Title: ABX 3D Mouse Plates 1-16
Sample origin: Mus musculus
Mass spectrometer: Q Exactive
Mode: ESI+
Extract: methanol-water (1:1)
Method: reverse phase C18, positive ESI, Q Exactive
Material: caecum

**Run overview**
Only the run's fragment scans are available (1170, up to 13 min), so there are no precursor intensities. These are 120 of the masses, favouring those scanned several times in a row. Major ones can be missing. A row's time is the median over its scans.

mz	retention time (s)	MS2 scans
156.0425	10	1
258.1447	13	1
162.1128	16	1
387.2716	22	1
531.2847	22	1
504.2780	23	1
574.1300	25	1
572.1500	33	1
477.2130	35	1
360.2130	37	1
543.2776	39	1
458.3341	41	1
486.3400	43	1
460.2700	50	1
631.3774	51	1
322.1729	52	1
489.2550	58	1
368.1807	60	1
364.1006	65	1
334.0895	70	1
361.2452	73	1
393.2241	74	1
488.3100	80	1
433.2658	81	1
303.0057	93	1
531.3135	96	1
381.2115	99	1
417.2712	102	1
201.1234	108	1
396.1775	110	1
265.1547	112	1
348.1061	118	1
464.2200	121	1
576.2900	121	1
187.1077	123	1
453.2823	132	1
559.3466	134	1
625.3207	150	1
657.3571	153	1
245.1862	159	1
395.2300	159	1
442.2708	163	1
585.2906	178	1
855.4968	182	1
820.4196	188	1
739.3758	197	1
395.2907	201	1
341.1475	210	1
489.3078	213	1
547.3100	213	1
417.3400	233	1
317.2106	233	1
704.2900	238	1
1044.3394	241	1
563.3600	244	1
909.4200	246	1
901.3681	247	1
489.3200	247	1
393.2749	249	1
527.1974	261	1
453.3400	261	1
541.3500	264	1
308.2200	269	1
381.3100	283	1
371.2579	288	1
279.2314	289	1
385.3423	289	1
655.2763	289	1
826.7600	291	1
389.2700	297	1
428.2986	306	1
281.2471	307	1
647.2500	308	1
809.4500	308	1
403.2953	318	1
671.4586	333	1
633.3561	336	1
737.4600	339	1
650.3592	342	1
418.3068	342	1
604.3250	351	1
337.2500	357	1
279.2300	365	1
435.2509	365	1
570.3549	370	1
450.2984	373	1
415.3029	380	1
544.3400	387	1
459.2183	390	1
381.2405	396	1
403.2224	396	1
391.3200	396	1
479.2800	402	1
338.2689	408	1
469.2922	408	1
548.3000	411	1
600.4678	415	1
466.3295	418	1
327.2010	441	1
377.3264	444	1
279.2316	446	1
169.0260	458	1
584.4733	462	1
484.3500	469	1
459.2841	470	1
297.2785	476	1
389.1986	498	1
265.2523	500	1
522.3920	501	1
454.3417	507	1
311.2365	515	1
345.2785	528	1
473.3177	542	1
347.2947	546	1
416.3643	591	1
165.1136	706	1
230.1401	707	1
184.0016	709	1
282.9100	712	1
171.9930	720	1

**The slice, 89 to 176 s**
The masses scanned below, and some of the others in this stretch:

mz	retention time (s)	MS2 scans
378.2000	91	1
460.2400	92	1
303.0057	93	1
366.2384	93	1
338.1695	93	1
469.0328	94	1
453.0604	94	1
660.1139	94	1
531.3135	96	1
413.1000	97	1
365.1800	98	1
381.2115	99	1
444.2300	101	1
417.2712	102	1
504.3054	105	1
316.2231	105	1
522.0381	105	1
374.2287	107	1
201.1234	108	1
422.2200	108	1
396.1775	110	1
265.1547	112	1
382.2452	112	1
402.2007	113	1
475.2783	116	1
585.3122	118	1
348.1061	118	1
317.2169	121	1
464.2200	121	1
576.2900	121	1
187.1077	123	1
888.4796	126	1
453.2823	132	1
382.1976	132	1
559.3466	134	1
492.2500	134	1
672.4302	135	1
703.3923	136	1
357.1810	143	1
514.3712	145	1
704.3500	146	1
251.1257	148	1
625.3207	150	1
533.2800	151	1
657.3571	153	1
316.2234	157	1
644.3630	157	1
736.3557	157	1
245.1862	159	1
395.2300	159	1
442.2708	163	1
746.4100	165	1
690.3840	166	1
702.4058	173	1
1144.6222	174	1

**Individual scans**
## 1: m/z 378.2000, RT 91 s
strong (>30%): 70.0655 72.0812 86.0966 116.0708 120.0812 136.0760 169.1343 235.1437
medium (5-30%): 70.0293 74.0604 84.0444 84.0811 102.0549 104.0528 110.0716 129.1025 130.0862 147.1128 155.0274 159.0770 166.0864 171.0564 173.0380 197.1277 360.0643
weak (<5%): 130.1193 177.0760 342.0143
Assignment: Ion C17H29N3NaO5+, likely [M+Na]+ of C17H29N3O5; structure open. Class: Carboxylic acids and derivatives. Another ion of the same compound would help confirm this.
Assigned peaks:
70.0293 C3H4NO+
70.0655 C4H8N+
72.0812 C4H10N+
74.0604 C3H8NO+
84.0444 C4H6NO+
84.0811 C5H10N+
86.0966 C5H12N+
102.0549 C4H8NO2+
110.0716 C5H8N3+
116.0708 C5H10NO2+
120.0812 C8H10N+
130.0862 C6H12NO2+
136.0760 C8H10NO+
147.1128 C6H15N2O2+
159.0770 C6H11N2O3+
166.0864 C9H12NO2+
169.1343 C9H17N2O+
171.0564 C10H7N2O+
177.0760 C7H13O5+
235.1437 C13H19N2O2+ (loss of C4H10NNaO3)

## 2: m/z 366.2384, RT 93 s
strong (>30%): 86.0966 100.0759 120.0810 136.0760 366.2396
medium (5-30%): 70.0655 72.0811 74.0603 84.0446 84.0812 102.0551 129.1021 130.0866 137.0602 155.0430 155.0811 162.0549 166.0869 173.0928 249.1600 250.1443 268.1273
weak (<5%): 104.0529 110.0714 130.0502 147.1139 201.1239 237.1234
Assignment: Ion C19H32N3O4+, likely [M+H]+ of C19H31N3O4; structure open. A better scan would help confirm this.
Chance of each structure for C19H31N3O4 [M+H]+:
0.15 COc1cc(CCC(=O)NCCCCNCCCNC(C)=O)ccc1O (in silico)
0.85 none of these
Assigned peaks:
70.0655 C4H8N+
72.0811 C4H10N+
74.0603 C3H8NO+
84.0446 C4H6NO+
84.0812 C5H10N+
86.0966 C5H12N+
100.0759 C5H10NO+
102.0551 C4H8NO2+
110.0714 C5H8N3+
120.0810 C8H10N+
130.0502 C5H8NO3+
130.0866 C6H12NO2+
136.0760 C8H10NO+
137.0602 C8H9O2+
155.0811 C7H11N2O2+
162.0549 C9H8NO2+
166.0869 C9H12NO2+
173.0928 C7H13N2O3+ (loss of C12H19NO)
249.1600 C14H21N2O2+ (loss of C5H11NO2)
250.1443 C14H20NO3+ (loss of C5H12N2O)
366.2396 precursor

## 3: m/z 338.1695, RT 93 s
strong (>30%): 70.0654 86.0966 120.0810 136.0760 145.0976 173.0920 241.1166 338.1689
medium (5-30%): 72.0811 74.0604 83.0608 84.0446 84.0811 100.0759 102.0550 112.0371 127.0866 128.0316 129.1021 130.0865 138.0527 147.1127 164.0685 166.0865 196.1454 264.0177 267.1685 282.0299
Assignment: Low-mass fragments fit 173.0920 C7H13N2O3+, 147.1127 C6H15N2O2+, 145.0976 C6H13N2O2+, 136.0760 C8H10NO+, 130.0865 C6H12NO2+, 120.0810 C8H10N+, 102.0550 C4H8NO2+, 100.0759 C5H10NO+, 86.0966 C5H12N+, 84.0811 C5H10N+, 84.0446 C4H6NO+, 83.0608 C4H7N2+, 74.0604 C3H8NO+, 72.0811 C4H10N+, 70.0654 C4H8N+. Possible markers: 136.0760 (tyrosine immonium), 120.0810 (phenylalanine immonium), 86.0966 (leucine or isoleucine immonium). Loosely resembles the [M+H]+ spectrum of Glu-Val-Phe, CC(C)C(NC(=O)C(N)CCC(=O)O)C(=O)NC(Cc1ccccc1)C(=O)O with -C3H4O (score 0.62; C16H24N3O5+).

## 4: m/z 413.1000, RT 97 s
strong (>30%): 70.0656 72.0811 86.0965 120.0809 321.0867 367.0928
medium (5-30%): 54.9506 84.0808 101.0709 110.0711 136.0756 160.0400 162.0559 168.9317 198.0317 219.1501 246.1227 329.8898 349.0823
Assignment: Low-mass fragments fit 120.0809 C8H10N+, 110.0711 C5H8N3+, 101.0709 C4H9N2O+, 86.0965 C5H12N+, 84.0808 C5H10N+, 72.0811 C4H10N+, 70.0656 C4H8N+. Possible markers: 120.0809 (phenylalanine immonium), 86.0965 (leucine or isoleucine immonium), 70.0656 (proline immonium).

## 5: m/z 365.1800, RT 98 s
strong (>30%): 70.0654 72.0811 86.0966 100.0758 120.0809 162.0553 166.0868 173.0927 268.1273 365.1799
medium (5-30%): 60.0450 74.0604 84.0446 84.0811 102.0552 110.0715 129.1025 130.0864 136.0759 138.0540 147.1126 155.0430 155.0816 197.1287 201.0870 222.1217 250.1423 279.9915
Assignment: Ion C15H26N4NaO5+, likely [M+Na]+ of C15H26N4O5; structure open. Another ion of the same compound would help confirm this.
Assigned peaks:
60.0450 C2H6NO+
70.0654 C4H8N+
72.0811 C4H10N+
74.0604 C3H8NO+
84.0446 C4H6NO+
84.0811 C5H10N+
86.0966 C5H12N+
100.0758 C5H10NO+
102.0552 C4H8NO2+
110.0715 C5H8N3+
120.0809 C8H10N+
130.0864 C6H12NO2+
136.0759 C8H10NO+
147.1126 C6H15N2O2+
155.0430 C4H8N2NaO3+
155.0816 C7H11N2O2+
162.0553 C9H8NO2+
166.0868 C9H12NO2+ (loss of C6H14N3NaO3)
173.0927 C7H13N2O3+ (loss of C8H13N2NaO2)
197.1287 C10H17N2O2+ (loss of C5H9N2NaO3)
201.0870 C8H13N2O4+ (loss of C7H13N2NaO)
222.1217 C9H17N3NaO2+ (loss of C6H9NO3)
250.1423 C12H21NNaO3+ (loss of C3H5N3O2)
268.1273 C10H19N3NaO4+ (loss of C5H7NO)
365.1799 precursor

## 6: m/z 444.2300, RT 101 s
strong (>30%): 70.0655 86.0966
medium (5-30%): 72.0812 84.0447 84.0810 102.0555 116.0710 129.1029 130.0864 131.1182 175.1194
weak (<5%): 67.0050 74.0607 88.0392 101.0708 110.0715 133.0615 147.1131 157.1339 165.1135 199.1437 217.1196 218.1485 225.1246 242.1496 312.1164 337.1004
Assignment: Low-mass fragments fit 131.1182 C6H15N2O+, 130.0864 C6H12NO2+, 116.0710 C5H10NO2+, 102.0555 C4H8NO2+, 86.0966 C5H12N+, 84.0810 C5H10N+, 84.0447 C4H6NO+, 72.0812 C4H10N+, 70.0655 C4H8N+. Possible markers: 86.0966 (leucine or isoleucine immonium), 84.0810 (lysine or pipecolate immonium), 84.0447 (glutamate or glutamine fragment).

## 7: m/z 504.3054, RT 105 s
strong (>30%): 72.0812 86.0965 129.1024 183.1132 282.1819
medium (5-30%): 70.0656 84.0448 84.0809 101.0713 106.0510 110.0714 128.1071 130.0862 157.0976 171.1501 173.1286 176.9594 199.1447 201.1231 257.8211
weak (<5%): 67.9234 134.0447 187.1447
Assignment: Low-mass fragments fit 171.1501 C9H19N2O+, 157.0976 C7H13N2O2+, 128.1071 C7H14NO+, 110.0714 C5H8N3+, 101.0713 C4H9N2O+, 86.0965 C5H12N+, 84.0809 C5H10N+, 84.0448 C4H6NO+, 72.0812 C4H10N+, 70.0656 C4H8N+. Possible markers: 86.0965 (leucine or isoleucine immonium).

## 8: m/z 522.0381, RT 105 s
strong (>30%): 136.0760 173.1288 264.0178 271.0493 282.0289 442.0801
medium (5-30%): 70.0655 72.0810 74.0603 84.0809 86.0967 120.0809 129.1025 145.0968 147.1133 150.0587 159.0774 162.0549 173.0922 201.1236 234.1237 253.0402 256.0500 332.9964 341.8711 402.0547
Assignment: Low-mass fragments fit 173.1288 C8H17N2O2+, 173.0922 C7H13N2O3+, 147.1133 C6H15N2O2+, 145.0968 C6H13N2O2+, 136.0760 C8H10NO+, 120.0809 C8H10N+, 86.0967 C5H12N+, 84.0809 C5H10N+, 74.0603 C3H8NO+, 72.0810 C4H10N+, 70.0655 C4H8N+. Possible markers: 136.0760 (tyrosine immonium), 86.0967 (leucine or isoleucine immonium), 84.0809 (lysine or pipecolate immonium).

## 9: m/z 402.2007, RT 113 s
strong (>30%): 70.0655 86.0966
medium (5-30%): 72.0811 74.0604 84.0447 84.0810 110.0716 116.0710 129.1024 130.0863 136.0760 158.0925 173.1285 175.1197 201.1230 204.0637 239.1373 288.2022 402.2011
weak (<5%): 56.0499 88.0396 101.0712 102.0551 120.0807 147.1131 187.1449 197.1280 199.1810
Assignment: Ion C19H29N3NaO5+, likely [M+Na]+ of C19H29N3O5; structure open. Another ion of the same compound would help confirm this.
Assigned peaks:
56.0499 C3H6N+
70.0655 C4H8N+
72.0811 C4H10N+
74.0604 C3H8NO+
84.0447 C4H6NO+
84.0810 C5H10N+
86.0966 C5H12N+
101.0712 C4H9N2O+
110.0716 C5H8N3+
116.0710 C5H10NO2+
120.0807 C8H10N+
130.0863 C6H12NO2+
136.0760 C8H10NO+
147.1131 C6H15N2O2+
158.0925 C6H12N3O2+
173.1285 C8H17N2O2+
187.1449 C9H19N2O2+
197.1280 C10H17N2O2+
199.1810 C11H23N2O+
201.1230 C9H17N2O3+
204.0637 C9H11NNaO3+ (loss of C10H18N2O2)
239.1373 C10H20N2NaO3+ (loss of C9H9NO2)
402.2011 precursor

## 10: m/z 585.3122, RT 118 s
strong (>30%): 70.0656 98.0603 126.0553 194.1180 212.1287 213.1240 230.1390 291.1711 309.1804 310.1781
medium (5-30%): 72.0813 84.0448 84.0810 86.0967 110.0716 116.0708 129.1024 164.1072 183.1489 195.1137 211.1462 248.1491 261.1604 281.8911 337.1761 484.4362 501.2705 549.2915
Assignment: Ion C27H45N4O10+, likely [M+H]+ of C27H44N4O10; structure open.
Chance of each structure for C27H44N4O10 [M+H]+:
0.11 CC(C)CC(NCC(=O)C(O)C(O)C(O)CO)C(=O)N1CCCC1C(=O)N1CCCC1C(=O)N1CCCC1C(=O)O (in silico)
0.03 CCC(C)C(NCC(=O)C(O)C(O)C(O)CO)C(=O)N1CCCC1C(=O)N1CCCC1C(=O)N1CCCC1C(=O)O (in silico)
0.86 none of these
Assigned peaks:
70.0656 C4H8N+
72.0813 C4H10N+
84.0448 C4H6NO+
84.0810 C5H10N+
86.0967 C5H12N+
98.0603 C5H8NO+
110.0716 C5H8N3+
116.0708 C5H10NO2+
126.0553 C6H8NO2+
164.1072 C10H14NO+
183.1489 C10H19N2O+
194.1180 C11H16NO2+
195.1137 C10H15N2O2+
212.1287 C11H18NO3+
213.1240 C10H17N2O3+
230.1390 C11H20NO4+
248.1491 C11H22NO5+
261.1604 C15H21N2O2+
291.1711 C16H23N2O3+
309.1804 C16H25N2O4+
337.1761 C17H25N2O5+
549.2915 C27H41N4O8+ (loss of 2 H2O)

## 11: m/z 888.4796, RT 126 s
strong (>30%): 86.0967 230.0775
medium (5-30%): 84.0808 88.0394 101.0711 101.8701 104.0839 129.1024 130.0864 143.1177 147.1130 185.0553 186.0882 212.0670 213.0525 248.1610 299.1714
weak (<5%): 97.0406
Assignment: Low-mass fragments fit 147.1130 C6H15N2O2+, 130.0864 C6H12NO2+, 101.0711 C4H9N2O+, 88.0394 C3H6NO2+, 86.0967 C5H12N+, 84.0808 C5H10N+. Possible markers: 86.0967 (leucine or isoleucine immonium).

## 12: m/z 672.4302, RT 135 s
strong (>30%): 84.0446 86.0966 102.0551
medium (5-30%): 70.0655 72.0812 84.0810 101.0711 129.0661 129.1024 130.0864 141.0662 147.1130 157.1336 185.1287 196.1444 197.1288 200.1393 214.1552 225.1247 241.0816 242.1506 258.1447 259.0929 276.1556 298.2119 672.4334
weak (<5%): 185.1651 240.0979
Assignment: Ion C31H58N7O9+, likely [M+H]+ of C31H57N7O9; structure open. Class: Carboxylic acids and derivatives. A better scan would help confirm this.
Assigned peaks:
70.0655 C4H8N+
72.0812 C4H10N+
84.0446 C4H6NO+
84.0810 C5H10N+
86.0966 C5H12N+
101.0711 C4H9N2O+
102.0551 C4H8NO2+
129.0661 C5H9N2O2+
130.0864 C6H12NO2+
141.0662 C6H9N2O2+
147.1130 C6H15N2O2+
157.1336 C8H17N2O+
185.1287 C9H17N2O2+
185.1651 C10H21N2O+
196.1444 C10H18N3O+
197.1288 C10H17N2O2+
200.1393 C9H18N3O2+
214.1552 C10H20N3O2+
225.1247 C11H17N2O3+
240.0979 C10H14N3O4+
241.0816 C10H13N2O5+
242.1506 C11H20N3O3+
258.1447 C11H20N3O4+
276.1556 C11H22N3O5+
672.4334 precursor

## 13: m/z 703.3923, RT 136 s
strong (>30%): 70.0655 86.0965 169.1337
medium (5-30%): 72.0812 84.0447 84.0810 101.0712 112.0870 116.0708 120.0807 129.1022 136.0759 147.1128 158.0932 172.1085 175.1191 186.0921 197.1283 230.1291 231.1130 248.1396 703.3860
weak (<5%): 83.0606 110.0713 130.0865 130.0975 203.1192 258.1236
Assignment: Low-mass fragments fit 147.1128 C6H15N2O2+, 136.0759 C8H10NO+, 120.0807 C8H10N+, 116.0708 C5H10NO2+, 112.0870 C5H10N3+, 101.0712 C4H9N2O+, 86.0965 C5H12N+, 84.0810 C5H10N+, 84.0447 C4H6NO+, 72.0812 C4H10N+, 70.0655 C4H8N+. Possible markers: 120.0807 (phenylalanine immonium), 86.0965 (leucine or isoleucine immonium), 70.0655 (proline immonium).

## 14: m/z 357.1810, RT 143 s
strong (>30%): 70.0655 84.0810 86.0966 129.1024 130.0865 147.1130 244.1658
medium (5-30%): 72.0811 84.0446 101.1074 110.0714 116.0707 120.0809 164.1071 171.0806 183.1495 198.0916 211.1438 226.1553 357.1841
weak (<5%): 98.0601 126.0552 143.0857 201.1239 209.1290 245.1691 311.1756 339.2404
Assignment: Ion formula probably C20H25N2O4+. A better scan would help confirm this.
Assigned peaks:
70.0655 C4H8N+
72.0811 C4H10N+
84.0446 C4H6NO+
84.0810 C5H10N+
86.0966 C5H12N+
101.1074 C5H13N2+
116.0707 C5H10NO2+
120.0809 C8H10N+
130.0865 C6H12NO2+
147.1130 C6H15N2O2+
164.1071 C10H14NO+ (loss of C10H11NO3)
171.0806 C12H11O+ (loss of C8H14N2O3)
183.1495 C10H19N2O+ (loss of C10H6O3)
198.0916 C13H12NO+ (loss of C7H13NO3)
201.1239 C9H17N2O3+ (loss of C11H8O)
211.1438 C11H19N2O2+ (loss of C9H6O2)
311.1756 C19H23N2O2+ (loss of CH2O2)
357.1841 precursor

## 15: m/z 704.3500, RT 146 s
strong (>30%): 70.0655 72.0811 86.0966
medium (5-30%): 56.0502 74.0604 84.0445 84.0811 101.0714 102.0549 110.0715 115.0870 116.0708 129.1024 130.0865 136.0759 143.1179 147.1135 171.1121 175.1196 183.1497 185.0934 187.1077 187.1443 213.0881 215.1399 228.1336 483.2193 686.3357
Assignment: Low-mass fragments fit 136.0759 C8H10NO+, 130.0865 C6H12NO2+, 116.0708 C5H10NO2+, 115.0870 C5H11N2O+, 110.0715 C5H8N3+, 102.0549 C4H8NO2+, 101.0714 C4H9N2O+, 86.0966 C5H12N+, 84.0811 C5H10N+, 84.0445 C4H6NO+, 74.0604 C3H8NO+, 72.0811 C4H10N+, 70.0655 C4H8N+, 56.0502 C3H6N+. Possible markers: 136.0759 (tyrosine immonium), 86.0966 (leucine or isoleucine immonium), 84.0445 (glutamate or glutamine fragment).

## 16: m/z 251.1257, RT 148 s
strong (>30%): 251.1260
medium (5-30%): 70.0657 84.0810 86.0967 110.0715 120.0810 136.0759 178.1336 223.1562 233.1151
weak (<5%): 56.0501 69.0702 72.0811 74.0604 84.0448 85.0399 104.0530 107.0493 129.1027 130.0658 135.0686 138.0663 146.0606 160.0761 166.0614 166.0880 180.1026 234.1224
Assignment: Neutral losses: H2O to 233.1151. Ranked ion formulas (unconfirmed): C10H15N6O2+, score 0.56. Top candidate: [M+H]+ of C10H14N6O2. Under C10H15N6O2+: assigned ions: 233.1151 C10H13N6O+, 166.0614 C7H8N3O2+, 138.0663 C6H8N3O+, 110.0715 C5H8N3+, 86.0967 C5H12N+, 85.0399 C3H5N2O+, 84.0810 C5H10N+, 84.0448 C4H6NO+, 74.0604 C3H8NO+, 72.0811 C4H10N+, 70.0657 C4H8N+, 69.0702 C5H9+, 56.0501 C3H6N+.

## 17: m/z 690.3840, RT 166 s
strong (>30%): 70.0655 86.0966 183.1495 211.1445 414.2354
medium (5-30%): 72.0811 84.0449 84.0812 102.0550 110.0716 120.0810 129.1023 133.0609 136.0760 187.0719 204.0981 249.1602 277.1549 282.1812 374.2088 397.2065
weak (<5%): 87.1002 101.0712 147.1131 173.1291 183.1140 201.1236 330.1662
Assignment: Low-mass fragments fit 136.0760 C8H10NO+, 120.0810 C8H10N+, 102.0550 C4H8NO2+, 86.0966 C5H12N+, 84.0812 C5H10N+, 84.0449 C4H6NO+, 72.0811 C4H10N+, 70.0655 C4H8N+. Possible markers: 136.0760 (tyrosine immonium), 86.0966 (leucine or isoleucine immonium), 70.0655 (proline immonium).

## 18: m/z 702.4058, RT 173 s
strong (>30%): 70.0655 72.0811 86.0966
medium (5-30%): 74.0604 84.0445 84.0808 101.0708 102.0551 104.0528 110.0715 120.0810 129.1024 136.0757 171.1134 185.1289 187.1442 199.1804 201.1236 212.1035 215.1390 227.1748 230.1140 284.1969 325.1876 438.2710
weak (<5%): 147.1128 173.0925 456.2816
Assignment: Low-mass fragments fit 120.0810 C8H10N+, 110.0715 C5H8N3+, 102.0551 C4H8NO2+, 101.0708 C4H9N2O+, 86.0966 C5H12N+, 84.0808 C5H10N+, 84.0445 C4H6NO+, 74.0604 C3H8NO+, 72.0811 C4H10N+, 70.0655 C4H8N+. Possible markers: 86.0966 (leucine or isoleucine immonium), 70.0655 (proline immonium).

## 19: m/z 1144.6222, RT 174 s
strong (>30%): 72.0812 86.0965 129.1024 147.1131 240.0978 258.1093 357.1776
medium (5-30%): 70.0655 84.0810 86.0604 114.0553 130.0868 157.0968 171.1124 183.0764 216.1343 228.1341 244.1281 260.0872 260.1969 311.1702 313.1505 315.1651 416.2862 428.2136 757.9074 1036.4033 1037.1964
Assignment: Low-mass fragments fit 147.1131 C6H15N2O2+, 130.0868 C6H12NO2+, 114.0553 C5H8NO2+, 86.0965 C5H12N+, 86.0604 C4H8NO+, 84.0810 C5H10N+, 72.0812 C4H10N+, 70.0655 C4H8N+. Possible markers: 86.0965 (leucine or isoleucine immonium).

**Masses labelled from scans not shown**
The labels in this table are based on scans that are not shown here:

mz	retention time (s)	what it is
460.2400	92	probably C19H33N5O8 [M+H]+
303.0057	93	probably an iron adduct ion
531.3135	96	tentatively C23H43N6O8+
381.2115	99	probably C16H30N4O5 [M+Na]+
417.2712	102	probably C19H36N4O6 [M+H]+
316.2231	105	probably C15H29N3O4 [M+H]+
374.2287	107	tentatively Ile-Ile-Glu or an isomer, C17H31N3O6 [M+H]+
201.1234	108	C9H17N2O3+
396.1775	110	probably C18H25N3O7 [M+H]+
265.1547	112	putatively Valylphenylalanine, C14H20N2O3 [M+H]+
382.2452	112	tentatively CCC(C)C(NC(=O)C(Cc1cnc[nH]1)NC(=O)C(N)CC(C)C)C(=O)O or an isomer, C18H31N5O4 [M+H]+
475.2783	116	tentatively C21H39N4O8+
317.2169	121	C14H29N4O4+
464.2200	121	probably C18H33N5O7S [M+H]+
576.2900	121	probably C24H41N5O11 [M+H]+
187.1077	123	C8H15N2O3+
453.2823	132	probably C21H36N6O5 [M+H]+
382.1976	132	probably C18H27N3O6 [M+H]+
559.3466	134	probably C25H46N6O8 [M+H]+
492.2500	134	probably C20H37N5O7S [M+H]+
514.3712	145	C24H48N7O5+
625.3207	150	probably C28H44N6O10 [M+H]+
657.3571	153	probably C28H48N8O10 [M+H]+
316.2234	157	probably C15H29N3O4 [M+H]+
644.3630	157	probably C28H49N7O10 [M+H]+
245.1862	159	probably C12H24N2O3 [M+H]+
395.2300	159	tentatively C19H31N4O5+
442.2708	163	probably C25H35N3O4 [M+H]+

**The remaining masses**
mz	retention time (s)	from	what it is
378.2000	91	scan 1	probably C17H29N3O5 [M+Na]+
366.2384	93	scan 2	probably C19H31N3O4 [M+H]+
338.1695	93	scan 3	no label
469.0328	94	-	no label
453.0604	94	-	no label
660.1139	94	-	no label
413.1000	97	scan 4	no label
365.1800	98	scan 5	probably C15H26N4O5 [M+Na]+
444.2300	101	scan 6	no label
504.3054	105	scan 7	no label
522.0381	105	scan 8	no label
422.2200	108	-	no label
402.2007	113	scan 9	probably C19H29N3O5 [M+Na]+
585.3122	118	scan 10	probably C27H44N4O10 [M+H]+
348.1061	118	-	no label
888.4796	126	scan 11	no label
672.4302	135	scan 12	probably C31H57N7O9 [M+H]+
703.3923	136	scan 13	no label
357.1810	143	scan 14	tentatively C20H25N2O4+
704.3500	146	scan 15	no label
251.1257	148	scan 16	no label
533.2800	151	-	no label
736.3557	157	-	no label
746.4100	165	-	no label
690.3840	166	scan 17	no label
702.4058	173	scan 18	no label
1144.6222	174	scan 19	no label